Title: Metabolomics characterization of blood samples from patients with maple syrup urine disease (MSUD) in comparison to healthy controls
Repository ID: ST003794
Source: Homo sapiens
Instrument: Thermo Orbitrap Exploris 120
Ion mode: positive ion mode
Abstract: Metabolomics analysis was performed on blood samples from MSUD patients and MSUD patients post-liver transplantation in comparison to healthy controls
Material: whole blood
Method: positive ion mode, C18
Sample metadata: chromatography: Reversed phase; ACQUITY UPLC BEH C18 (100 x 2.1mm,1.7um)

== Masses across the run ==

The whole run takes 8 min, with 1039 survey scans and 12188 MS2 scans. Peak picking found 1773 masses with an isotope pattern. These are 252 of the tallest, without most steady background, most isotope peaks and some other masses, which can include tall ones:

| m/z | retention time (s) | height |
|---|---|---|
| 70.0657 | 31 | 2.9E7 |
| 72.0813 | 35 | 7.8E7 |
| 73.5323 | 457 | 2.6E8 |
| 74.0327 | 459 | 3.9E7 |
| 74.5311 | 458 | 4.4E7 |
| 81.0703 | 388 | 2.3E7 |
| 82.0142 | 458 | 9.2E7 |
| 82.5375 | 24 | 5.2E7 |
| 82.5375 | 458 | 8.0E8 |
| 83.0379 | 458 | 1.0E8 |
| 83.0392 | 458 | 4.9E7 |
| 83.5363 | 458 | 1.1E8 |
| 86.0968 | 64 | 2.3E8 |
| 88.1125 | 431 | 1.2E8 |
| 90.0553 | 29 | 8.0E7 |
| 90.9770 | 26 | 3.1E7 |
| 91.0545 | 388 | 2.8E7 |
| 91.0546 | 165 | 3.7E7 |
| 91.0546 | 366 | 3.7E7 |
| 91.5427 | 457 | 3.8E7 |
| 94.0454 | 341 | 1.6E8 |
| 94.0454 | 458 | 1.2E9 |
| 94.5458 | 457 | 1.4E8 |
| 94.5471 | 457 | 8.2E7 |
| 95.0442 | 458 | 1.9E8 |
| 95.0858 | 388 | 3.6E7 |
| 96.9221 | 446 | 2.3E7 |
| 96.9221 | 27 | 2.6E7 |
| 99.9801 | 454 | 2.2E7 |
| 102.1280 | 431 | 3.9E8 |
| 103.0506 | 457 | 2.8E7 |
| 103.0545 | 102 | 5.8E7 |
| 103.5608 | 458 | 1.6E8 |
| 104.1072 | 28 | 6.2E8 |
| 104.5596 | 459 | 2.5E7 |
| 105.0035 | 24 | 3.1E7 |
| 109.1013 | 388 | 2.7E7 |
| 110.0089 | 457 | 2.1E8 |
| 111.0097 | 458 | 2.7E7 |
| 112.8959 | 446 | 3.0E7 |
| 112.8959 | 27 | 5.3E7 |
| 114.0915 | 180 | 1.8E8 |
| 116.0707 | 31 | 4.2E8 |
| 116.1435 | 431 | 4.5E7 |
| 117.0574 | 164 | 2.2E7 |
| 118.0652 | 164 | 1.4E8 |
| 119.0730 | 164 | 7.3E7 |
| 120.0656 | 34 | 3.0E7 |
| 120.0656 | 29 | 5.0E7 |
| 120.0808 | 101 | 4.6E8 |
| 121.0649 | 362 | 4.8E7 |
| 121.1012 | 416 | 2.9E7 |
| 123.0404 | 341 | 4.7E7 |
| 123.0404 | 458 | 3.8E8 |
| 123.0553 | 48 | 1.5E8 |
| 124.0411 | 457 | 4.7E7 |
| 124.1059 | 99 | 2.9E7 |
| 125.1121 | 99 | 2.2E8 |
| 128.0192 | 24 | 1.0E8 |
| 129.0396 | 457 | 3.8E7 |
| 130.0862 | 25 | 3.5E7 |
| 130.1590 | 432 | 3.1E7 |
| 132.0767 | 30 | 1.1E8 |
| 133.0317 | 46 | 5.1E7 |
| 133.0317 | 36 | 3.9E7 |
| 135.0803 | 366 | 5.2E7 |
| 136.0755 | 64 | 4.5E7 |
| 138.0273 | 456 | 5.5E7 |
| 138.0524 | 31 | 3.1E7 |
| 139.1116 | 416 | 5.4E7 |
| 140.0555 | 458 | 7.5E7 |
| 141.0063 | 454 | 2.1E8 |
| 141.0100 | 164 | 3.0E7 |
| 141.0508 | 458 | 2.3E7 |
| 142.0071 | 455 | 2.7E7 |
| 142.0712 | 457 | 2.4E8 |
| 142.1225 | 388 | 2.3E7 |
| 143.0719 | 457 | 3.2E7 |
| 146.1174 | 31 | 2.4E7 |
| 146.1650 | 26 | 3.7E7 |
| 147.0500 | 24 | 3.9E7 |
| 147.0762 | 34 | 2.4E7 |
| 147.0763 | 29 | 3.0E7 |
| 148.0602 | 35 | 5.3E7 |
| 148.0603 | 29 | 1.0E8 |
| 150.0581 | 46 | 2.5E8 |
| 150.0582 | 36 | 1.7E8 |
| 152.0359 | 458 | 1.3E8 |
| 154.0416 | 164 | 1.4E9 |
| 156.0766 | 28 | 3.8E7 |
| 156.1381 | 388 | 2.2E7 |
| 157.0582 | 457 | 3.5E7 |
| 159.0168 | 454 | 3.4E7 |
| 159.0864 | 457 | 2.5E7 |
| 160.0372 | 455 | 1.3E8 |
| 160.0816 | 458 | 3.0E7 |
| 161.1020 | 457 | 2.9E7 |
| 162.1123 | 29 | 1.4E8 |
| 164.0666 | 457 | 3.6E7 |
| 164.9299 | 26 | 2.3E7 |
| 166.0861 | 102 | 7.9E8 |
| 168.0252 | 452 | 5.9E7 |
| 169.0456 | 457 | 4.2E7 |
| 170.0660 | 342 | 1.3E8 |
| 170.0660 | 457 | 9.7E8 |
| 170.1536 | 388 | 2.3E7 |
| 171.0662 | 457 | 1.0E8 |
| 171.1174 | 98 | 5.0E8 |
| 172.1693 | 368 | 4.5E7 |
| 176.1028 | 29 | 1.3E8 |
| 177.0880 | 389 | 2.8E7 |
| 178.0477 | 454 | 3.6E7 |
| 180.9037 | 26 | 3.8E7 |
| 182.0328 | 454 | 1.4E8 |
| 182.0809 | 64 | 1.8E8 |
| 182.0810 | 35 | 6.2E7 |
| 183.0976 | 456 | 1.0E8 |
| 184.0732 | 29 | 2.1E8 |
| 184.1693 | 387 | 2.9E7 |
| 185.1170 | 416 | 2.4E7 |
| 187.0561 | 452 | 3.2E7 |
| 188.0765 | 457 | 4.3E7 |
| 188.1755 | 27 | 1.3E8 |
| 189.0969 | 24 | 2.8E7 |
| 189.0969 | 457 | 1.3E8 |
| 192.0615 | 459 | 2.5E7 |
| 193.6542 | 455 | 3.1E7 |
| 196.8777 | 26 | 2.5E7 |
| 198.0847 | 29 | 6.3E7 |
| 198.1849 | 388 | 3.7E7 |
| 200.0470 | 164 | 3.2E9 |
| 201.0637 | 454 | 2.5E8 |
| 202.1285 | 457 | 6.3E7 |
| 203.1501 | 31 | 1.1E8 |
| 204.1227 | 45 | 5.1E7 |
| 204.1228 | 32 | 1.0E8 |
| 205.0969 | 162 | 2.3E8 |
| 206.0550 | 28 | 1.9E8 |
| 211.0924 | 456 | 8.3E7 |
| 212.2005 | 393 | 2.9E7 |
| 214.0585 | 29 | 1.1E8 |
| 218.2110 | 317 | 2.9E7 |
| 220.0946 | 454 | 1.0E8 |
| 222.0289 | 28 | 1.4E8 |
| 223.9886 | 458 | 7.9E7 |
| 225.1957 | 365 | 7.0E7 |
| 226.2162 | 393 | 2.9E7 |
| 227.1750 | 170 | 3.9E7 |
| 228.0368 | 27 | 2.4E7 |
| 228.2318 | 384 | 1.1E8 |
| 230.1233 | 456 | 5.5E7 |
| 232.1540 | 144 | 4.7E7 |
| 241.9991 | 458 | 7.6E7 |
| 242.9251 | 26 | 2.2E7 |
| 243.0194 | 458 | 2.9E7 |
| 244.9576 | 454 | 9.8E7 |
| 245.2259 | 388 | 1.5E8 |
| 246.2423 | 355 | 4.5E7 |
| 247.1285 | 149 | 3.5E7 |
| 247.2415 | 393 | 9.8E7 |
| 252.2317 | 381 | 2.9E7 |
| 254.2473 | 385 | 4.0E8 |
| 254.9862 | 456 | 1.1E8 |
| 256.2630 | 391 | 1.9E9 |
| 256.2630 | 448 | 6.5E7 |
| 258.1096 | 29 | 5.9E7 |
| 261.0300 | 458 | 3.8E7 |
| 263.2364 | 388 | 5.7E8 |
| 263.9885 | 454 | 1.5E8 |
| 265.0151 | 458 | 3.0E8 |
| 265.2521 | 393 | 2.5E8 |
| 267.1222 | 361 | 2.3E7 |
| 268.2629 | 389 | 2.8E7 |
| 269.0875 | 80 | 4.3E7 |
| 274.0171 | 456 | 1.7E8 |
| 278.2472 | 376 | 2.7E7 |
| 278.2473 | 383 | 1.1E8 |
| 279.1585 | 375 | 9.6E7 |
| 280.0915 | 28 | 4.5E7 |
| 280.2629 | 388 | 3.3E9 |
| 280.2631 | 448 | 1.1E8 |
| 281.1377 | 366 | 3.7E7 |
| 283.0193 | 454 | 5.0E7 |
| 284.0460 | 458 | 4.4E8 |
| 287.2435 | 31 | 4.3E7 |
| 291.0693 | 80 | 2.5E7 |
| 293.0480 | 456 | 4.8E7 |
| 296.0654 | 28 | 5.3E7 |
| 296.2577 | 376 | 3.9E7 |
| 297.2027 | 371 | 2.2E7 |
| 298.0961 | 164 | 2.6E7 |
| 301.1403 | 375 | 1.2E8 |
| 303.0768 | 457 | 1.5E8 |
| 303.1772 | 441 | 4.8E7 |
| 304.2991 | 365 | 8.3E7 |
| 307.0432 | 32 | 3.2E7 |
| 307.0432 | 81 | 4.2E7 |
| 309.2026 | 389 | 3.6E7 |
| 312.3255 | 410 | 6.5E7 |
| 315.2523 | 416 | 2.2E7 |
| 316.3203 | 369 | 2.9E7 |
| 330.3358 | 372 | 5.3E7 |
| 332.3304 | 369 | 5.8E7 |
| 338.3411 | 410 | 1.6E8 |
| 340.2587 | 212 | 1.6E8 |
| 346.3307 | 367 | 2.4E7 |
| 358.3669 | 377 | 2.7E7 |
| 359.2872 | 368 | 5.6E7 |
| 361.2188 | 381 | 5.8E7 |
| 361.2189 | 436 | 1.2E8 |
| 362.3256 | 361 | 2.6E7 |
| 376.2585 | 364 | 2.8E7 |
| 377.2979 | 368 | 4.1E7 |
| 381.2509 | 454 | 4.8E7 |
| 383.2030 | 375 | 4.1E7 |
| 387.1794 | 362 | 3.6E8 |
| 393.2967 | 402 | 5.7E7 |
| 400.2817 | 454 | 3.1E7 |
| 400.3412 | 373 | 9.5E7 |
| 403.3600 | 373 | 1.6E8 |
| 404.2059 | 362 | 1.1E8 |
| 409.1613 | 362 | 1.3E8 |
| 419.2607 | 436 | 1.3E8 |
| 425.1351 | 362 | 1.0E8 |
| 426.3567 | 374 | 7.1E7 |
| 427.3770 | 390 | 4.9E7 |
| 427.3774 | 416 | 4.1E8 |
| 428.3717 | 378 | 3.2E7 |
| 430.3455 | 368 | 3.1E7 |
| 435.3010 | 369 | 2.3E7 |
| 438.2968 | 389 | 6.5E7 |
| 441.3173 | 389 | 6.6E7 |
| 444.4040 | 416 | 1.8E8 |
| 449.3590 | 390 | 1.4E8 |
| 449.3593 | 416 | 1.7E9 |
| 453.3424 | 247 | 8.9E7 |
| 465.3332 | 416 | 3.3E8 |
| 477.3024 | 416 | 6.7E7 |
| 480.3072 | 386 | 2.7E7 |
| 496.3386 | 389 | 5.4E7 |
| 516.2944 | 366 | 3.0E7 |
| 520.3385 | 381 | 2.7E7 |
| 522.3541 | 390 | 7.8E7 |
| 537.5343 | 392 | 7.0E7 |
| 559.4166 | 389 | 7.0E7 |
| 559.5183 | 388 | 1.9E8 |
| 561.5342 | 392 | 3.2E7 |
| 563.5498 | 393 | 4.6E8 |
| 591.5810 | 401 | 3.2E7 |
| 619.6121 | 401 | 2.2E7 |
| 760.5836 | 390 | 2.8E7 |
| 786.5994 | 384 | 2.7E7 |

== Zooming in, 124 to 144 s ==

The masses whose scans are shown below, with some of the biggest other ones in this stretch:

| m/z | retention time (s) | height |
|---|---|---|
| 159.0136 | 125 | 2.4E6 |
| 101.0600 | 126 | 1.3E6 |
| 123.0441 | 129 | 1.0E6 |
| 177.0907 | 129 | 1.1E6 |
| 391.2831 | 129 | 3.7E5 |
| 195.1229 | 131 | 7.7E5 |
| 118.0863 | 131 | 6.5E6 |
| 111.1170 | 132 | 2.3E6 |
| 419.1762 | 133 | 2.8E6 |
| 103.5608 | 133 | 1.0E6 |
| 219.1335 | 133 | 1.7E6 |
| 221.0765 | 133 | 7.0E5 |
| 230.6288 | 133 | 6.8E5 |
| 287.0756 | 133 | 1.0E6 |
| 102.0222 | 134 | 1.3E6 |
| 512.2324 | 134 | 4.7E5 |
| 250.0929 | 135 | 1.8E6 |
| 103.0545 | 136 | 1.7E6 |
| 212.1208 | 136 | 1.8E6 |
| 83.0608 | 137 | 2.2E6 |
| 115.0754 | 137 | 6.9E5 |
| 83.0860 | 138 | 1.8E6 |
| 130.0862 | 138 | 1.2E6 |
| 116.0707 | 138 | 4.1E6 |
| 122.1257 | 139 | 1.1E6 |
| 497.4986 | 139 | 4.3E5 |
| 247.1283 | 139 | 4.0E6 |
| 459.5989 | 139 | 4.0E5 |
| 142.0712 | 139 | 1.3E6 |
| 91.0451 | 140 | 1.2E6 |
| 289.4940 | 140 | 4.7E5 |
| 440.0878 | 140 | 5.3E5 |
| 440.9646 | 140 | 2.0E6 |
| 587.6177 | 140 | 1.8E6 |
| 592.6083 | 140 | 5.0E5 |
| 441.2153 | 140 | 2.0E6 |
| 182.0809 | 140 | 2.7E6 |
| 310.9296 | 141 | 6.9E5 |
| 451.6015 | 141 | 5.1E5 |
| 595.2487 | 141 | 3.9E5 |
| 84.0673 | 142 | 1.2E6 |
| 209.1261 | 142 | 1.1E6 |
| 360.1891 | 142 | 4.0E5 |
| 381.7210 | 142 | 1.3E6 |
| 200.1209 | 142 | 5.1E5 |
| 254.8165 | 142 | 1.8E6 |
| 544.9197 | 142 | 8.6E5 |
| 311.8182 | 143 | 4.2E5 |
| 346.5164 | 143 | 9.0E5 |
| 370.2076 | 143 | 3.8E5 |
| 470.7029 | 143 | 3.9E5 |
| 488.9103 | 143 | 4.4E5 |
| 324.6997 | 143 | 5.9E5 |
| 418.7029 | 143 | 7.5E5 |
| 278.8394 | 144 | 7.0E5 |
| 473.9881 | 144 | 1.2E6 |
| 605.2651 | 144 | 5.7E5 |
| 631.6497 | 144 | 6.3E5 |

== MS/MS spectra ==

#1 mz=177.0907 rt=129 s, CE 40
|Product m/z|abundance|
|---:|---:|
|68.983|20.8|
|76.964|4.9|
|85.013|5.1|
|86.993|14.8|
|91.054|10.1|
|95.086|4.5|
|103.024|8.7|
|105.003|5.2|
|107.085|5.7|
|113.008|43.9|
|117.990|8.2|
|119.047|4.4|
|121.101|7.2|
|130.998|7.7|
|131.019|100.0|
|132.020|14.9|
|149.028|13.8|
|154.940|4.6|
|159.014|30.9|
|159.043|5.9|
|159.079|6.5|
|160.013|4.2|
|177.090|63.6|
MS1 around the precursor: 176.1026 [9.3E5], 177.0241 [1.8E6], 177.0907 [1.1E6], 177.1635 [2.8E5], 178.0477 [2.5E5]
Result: Best ion formula, uncertain: C11H13O2+. Much of the strong signal is not assigned to this ion. The spectrum may be mixed.

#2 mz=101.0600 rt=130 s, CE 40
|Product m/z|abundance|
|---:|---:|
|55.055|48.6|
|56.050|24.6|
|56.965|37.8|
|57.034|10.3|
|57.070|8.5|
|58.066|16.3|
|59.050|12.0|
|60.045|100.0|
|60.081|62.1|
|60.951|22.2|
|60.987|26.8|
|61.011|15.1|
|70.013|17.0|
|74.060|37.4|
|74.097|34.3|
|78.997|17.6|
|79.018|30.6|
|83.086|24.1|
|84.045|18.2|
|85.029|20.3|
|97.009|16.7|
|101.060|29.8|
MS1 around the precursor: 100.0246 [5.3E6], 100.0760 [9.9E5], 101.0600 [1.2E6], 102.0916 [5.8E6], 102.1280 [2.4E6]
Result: Best ion formula, uncertain: C5H9O2+. This spectrum alone may not be enough to confirm it. Much of the strong signal is not assigned to this ion. The spectrum may be mixed.

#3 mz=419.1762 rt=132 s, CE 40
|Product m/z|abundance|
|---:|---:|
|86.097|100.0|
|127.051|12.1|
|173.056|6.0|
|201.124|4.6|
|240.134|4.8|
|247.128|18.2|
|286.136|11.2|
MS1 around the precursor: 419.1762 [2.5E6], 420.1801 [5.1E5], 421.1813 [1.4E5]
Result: Ion C16H27N4O9+, likely [M+H]+ of C16H26N4O9; structure open.
Ranked candidates for C16H26N4O9 [M+H]+:
  CC(C)CC(NC(=O)C(CC(=O)O)NC(=O)CN)C(=O)NC(CC(=O)O)C(=O)O (in silico) (0.07)
  CC(C)CC(NC(=O)CNC(=O)C(N)CC(=O)O)C(=O)NC(CC(=O)O)C(=O)O (in silico) (0.04)
  CCC(C)C(NC(=O)C(CC(=O)O)NC(=O)CN)C(=O)NC(CC(=O)O)C(=O)O (in silico) (0.03)
  none of these (0.86)
Peaks:
  240.134 C11H18N3O3+
  201.124 C9H17N2O3+
  173.056 C6H9N2O4+
  127.051 C5H7N2O2+
  86.097 C5H12N+

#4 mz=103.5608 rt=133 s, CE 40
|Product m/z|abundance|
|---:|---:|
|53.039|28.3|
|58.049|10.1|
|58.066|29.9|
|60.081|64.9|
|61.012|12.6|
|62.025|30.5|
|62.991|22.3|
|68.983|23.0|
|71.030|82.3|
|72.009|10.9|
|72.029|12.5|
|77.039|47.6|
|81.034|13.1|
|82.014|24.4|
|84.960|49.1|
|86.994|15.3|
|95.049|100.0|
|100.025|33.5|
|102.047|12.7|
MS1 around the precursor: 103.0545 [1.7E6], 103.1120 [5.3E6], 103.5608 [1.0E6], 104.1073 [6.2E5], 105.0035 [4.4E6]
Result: No formula scored well. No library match. The spectrum may be mixed.

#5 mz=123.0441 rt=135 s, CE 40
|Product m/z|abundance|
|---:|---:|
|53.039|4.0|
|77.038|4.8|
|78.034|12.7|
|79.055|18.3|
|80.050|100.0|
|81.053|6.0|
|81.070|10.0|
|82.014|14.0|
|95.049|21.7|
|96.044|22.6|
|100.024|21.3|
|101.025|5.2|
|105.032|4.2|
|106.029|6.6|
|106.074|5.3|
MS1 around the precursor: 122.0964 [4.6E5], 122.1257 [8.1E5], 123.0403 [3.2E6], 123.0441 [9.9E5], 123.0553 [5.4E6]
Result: Ion C7H7O2+, likely [M+H]+ of C7H6O2; structure open. The spectrum may be mixed.

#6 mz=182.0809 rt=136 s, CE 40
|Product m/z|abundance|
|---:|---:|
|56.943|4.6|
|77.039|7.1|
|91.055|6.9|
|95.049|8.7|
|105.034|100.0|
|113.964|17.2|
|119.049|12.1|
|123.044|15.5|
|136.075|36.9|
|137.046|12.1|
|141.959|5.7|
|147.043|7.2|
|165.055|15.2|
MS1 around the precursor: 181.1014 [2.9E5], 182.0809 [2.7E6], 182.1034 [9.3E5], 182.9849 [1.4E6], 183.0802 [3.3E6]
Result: Ion C9H12NO3+, likely [M+H]+ of C9H11NO3; structure open.
Peaks:
  165.055 C9H9O3+ (NH3 lost)
  147.043 C9H7O2+ (H2O + NH3 lost)
  136.075 C8H10NO+ (CH2O2 lost)
  123.044 C7H7O2+ (C2H5NO lost)
  119.049 C8H7O+ (CH5NO2 lost)
  105.034 C7H5O+ (C2H7NO2 lost)
  95.049 C6H7O+ (C3H5NO2 lost)
  91.055 C7H7+ (C2H5NO3 lost)
  77.039 C6H5+

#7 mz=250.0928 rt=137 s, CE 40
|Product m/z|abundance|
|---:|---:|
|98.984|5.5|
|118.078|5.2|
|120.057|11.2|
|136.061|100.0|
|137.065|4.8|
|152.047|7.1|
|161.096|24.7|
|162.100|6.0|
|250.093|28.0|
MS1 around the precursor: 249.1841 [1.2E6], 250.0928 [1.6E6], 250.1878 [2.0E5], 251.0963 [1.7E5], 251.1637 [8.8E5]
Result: No formula scored well. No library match.

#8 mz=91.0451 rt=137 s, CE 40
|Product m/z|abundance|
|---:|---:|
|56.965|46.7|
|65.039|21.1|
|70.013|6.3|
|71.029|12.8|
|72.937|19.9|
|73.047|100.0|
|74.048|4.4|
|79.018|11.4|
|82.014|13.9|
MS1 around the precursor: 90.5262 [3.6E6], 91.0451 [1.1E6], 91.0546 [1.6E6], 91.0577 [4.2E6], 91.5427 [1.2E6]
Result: No formula scored well. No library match. The spectrum may be mixed.

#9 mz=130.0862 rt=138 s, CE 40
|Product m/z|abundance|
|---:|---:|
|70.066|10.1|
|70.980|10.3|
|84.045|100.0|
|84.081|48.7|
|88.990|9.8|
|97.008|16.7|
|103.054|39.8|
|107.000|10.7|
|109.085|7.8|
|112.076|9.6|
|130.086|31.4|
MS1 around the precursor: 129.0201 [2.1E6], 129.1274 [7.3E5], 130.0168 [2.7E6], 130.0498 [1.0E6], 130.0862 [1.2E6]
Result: Ion formula C6H12NO2+; adduct and structure open.
Peaks:
  130.086 C6H12NO2+ precursor
  112.076 C6H10NO+ (H2O lost)
  84.081 C5H10N+ (CH2O2 lost)
  84.045 C4H6NO+ (C2H6O lost)
  70.066 C4H8N+ (C2H4O2 lost)

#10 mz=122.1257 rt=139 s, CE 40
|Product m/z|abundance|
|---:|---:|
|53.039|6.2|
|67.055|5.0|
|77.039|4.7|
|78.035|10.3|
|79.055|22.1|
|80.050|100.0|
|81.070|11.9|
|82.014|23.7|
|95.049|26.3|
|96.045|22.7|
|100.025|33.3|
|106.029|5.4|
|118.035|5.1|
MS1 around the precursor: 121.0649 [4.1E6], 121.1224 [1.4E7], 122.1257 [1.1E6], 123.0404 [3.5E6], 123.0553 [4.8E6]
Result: No formula scored well. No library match.

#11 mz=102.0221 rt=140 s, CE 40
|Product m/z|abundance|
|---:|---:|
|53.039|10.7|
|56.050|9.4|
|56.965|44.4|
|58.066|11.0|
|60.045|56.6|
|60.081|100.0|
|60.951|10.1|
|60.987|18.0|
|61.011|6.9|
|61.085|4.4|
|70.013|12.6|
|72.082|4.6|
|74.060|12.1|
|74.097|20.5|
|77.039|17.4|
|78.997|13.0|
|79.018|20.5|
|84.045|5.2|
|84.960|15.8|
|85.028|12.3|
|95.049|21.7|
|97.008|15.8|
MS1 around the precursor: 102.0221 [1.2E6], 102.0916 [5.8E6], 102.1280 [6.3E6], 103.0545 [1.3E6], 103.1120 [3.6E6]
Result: Mass differences fit C2H7N to 56.965. Low-mass fragments fit 53.039 C4H5+. No formula scored well. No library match. The spectrum may be mixed.

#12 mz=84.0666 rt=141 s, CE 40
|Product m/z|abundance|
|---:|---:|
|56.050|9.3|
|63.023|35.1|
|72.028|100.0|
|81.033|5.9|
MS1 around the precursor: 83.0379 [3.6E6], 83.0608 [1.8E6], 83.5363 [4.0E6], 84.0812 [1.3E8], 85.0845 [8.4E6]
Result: No formula scored well. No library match. The spectrum may be mixed.

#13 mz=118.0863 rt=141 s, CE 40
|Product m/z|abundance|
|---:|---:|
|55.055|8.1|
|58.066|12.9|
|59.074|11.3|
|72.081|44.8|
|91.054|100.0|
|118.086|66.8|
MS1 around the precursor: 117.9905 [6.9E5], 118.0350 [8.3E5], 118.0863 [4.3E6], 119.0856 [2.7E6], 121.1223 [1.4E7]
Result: Ion formula C5H12NO2+; adduct and structure open.

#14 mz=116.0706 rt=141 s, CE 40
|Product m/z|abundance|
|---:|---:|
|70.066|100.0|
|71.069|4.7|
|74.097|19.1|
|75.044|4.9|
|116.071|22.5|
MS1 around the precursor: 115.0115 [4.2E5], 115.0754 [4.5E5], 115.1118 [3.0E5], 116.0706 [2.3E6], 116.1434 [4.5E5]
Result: Likely Proline, O=C(O)C1CCCN1 (C5H9NO2, [M+H]+). Likely class: Carboxylic acids and derivatives.
Ranked candidates for C5H9NO2 [M+H]+:
  Proline, O=C(O)C1CCCN1 (0.78)
  2-(prop-1-enylamino)acetic acid, CC=CNCC(=O)O (0.03)
  none of these (0.19)
Peaks:
  116.071 C5H10NO2+ precursor
  75.044 C3H7O2+ (C2H3N lost)
  70.066 C4H8N+ pyrrolinium (proline/pyrrolidine immonium)

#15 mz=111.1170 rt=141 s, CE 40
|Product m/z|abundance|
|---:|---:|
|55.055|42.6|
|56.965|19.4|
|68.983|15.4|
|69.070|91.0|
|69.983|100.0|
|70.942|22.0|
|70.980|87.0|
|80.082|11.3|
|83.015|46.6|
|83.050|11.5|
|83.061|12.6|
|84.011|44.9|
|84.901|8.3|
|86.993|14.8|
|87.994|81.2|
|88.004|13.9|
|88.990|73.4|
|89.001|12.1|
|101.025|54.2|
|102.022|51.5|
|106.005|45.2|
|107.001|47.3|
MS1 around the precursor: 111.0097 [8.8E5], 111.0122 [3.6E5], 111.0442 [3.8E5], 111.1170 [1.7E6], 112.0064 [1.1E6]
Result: Ion formula C8H15+; adduct and structure open. May be an in-source fragment. Much of the strong signal is not assigned to this ion. The spectrum may be mixed.

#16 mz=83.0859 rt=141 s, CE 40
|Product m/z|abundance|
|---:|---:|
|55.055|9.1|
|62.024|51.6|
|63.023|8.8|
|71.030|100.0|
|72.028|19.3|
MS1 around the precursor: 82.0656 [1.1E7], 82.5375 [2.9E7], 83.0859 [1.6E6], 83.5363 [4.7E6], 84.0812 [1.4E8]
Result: Low-mass fragments fit 55.055 C4H7+. No formula scored well. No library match. The spectrum may be mixed.

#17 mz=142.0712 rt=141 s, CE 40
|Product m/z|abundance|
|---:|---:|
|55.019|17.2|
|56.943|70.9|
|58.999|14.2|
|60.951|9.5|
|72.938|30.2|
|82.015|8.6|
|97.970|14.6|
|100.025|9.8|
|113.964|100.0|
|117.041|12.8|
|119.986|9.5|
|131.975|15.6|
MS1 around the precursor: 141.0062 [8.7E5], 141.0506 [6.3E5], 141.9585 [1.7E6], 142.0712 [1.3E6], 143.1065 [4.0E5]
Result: Likely inorganic or metal-containing ion. This scan alone may not settle the call. The spectrum may be mixed.

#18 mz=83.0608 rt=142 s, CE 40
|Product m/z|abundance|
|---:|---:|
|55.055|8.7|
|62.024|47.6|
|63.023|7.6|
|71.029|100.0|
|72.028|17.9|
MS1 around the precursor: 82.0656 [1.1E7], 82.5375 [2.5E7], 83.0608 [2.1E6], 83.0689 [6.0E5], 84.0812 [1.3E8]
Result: Low-mass fragments fit 55.055 C4H7+. No formula scored well. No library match. The spectrum may be mixed.

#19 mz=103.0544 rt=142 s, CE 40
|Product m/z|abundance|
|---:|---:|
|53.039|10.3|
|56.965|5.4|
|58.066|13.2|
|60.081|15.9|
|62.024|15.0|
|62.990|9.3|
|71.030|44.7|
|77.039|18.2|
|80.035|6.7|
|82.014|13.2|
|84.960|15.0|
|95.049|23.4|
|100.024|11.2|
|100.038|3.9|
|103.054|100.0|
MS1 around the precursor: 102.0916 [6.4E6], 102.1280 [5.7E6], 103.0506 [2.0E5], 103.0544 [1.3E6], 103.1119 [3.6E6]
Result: Best ion formula, uncertain: C8H7+. Another ion of the same compound would help confirm this. Much of the strong signal is not assigned to this ion. The spectrum may be mixed.

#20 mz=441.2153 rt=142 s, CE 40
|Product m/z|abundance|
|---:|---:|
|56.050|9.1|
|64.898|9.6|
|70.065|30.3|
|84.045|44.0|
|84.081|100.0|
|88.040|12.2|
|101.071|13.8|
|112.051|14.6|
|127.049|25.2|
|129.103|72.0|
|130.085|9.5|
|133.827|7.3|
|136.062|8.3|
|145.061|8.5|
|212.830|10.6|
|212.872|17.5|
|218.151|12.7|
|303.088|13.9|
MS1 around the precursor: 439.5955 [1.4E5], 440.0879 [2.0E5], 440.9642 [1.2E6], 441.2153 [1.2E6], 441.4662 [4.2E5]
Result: Low-mass fragments fit 145.061 C5H9N2O3+, 136.062 C5H6N5+, 129.103 C6H13N2O+, 101.071 C4H9N2O+, 88.040 C3H6NO2+, 84.081 C5H10N+, 70.065 C4H8N+. No formula scored well. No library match. The spectrum may be mixed.

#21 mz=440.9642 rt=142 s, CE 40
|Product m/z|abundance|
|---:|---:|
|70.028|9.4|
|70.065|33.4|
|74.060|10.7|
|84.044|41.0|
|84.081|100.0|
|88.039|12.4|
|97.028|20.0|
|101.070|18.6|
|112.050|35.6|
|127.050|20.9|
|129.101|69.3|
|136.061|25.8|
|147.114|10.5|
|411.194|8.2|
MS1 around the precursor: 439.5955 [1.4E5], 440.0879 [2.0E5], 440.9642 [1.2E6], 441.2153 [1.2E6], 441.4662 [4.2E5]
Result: Low-mass fragments fit 127.050 C5H7N2O2+, 112.050 C4H6N3O+, 88.039 C3H6NO2+, 84.081 C5H10N+, 84.044 C4H6NO+, 74.060 C3H8NO+, 70.065 C4H8N+. No formula scored well. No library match. The spectrum may be mixed.

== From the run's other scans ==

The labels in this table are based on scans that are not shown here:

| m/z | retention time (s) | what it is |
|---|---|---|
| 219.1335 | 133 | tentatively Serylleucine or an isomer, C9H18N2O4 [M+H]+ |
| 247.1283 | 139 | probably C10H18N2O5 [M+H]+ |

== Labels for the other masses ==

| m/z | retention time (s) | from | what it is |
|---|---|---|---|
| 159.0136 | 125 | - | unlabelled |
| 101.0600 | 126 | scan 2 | tentatively C5H9O2+ (the spectrum may be mixed) |
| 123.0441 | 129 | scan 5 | probably C7H6O2 [M+H]+ (the spectrum may be mixed) |
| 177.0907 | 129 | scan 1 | tentatively C11H13O2+ (the spectrum may be mixed) |
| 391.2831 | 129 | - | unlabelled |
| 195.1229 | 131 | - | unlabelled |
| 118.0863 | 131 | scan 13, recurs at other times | probably C5H12NO2+ (perhaps background, or a peak's tail) |
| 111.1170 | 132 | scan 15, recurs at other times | probably C8H15+ (the spectrum may be mixed) (perhaps background, or a peak's tail) |
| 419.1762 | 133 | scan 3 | probably C16H26N4O9 [M+H]+ |
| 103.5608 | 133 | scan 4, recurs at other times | unlabelled (perhaps background, or a peak's tail) |
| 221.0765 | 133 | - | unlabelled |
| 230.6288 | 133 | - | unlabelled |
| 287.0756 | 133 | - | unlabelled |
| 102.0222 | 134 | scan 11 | unlabelled |
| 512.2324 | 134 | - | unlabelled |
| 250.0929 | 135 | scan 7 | unlabelled |
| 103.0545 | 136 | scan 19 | tentatively C8H7+ (the spectrum may be mixed) |
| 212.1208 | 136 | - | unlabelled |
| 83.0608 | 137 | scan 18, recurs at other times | unlabelled (perhaps background, or a peak's tail) |
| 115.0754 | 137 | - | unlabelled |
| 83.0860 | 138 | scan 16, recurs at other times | unlabelled (perhaps background, or a peak's tail) |
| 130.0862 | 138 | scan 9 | C6H12NO2+ |
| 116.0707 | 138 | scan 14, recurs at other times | likely Proline, C5H9NO2 [M+H]+ (perhaps background, or a peak's tail) |
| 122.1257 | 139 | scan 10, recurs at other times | unlabelled (perhaps background, or a peak's tail) |
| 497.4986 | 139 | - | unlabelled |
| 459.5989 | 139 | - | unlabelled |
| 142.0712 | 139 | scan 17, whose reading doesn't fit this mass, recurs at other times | unlabelled (perhaps background, or a peak's tail) |
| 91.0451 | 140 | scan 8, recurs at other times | unlabelled (perhaps background, or a peak's tail) |
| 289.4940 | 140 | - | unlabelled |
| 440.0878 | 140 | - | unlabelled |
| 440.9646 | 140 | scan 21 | unlabelled |
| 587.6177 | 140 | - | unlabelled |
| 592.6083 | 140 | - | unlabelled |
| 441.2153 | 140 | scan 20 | unlabelled |
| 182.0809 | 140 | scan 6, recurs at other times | probably C9H11NO3 [M+H]+ (perhaps background, or a peak's tail) |
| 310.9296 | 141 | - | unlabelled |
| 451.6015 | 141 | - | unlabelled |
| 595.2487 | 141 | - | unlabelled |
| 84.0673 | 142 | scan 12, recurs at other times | unlabelled (perhaps background, or a peak's tail) |
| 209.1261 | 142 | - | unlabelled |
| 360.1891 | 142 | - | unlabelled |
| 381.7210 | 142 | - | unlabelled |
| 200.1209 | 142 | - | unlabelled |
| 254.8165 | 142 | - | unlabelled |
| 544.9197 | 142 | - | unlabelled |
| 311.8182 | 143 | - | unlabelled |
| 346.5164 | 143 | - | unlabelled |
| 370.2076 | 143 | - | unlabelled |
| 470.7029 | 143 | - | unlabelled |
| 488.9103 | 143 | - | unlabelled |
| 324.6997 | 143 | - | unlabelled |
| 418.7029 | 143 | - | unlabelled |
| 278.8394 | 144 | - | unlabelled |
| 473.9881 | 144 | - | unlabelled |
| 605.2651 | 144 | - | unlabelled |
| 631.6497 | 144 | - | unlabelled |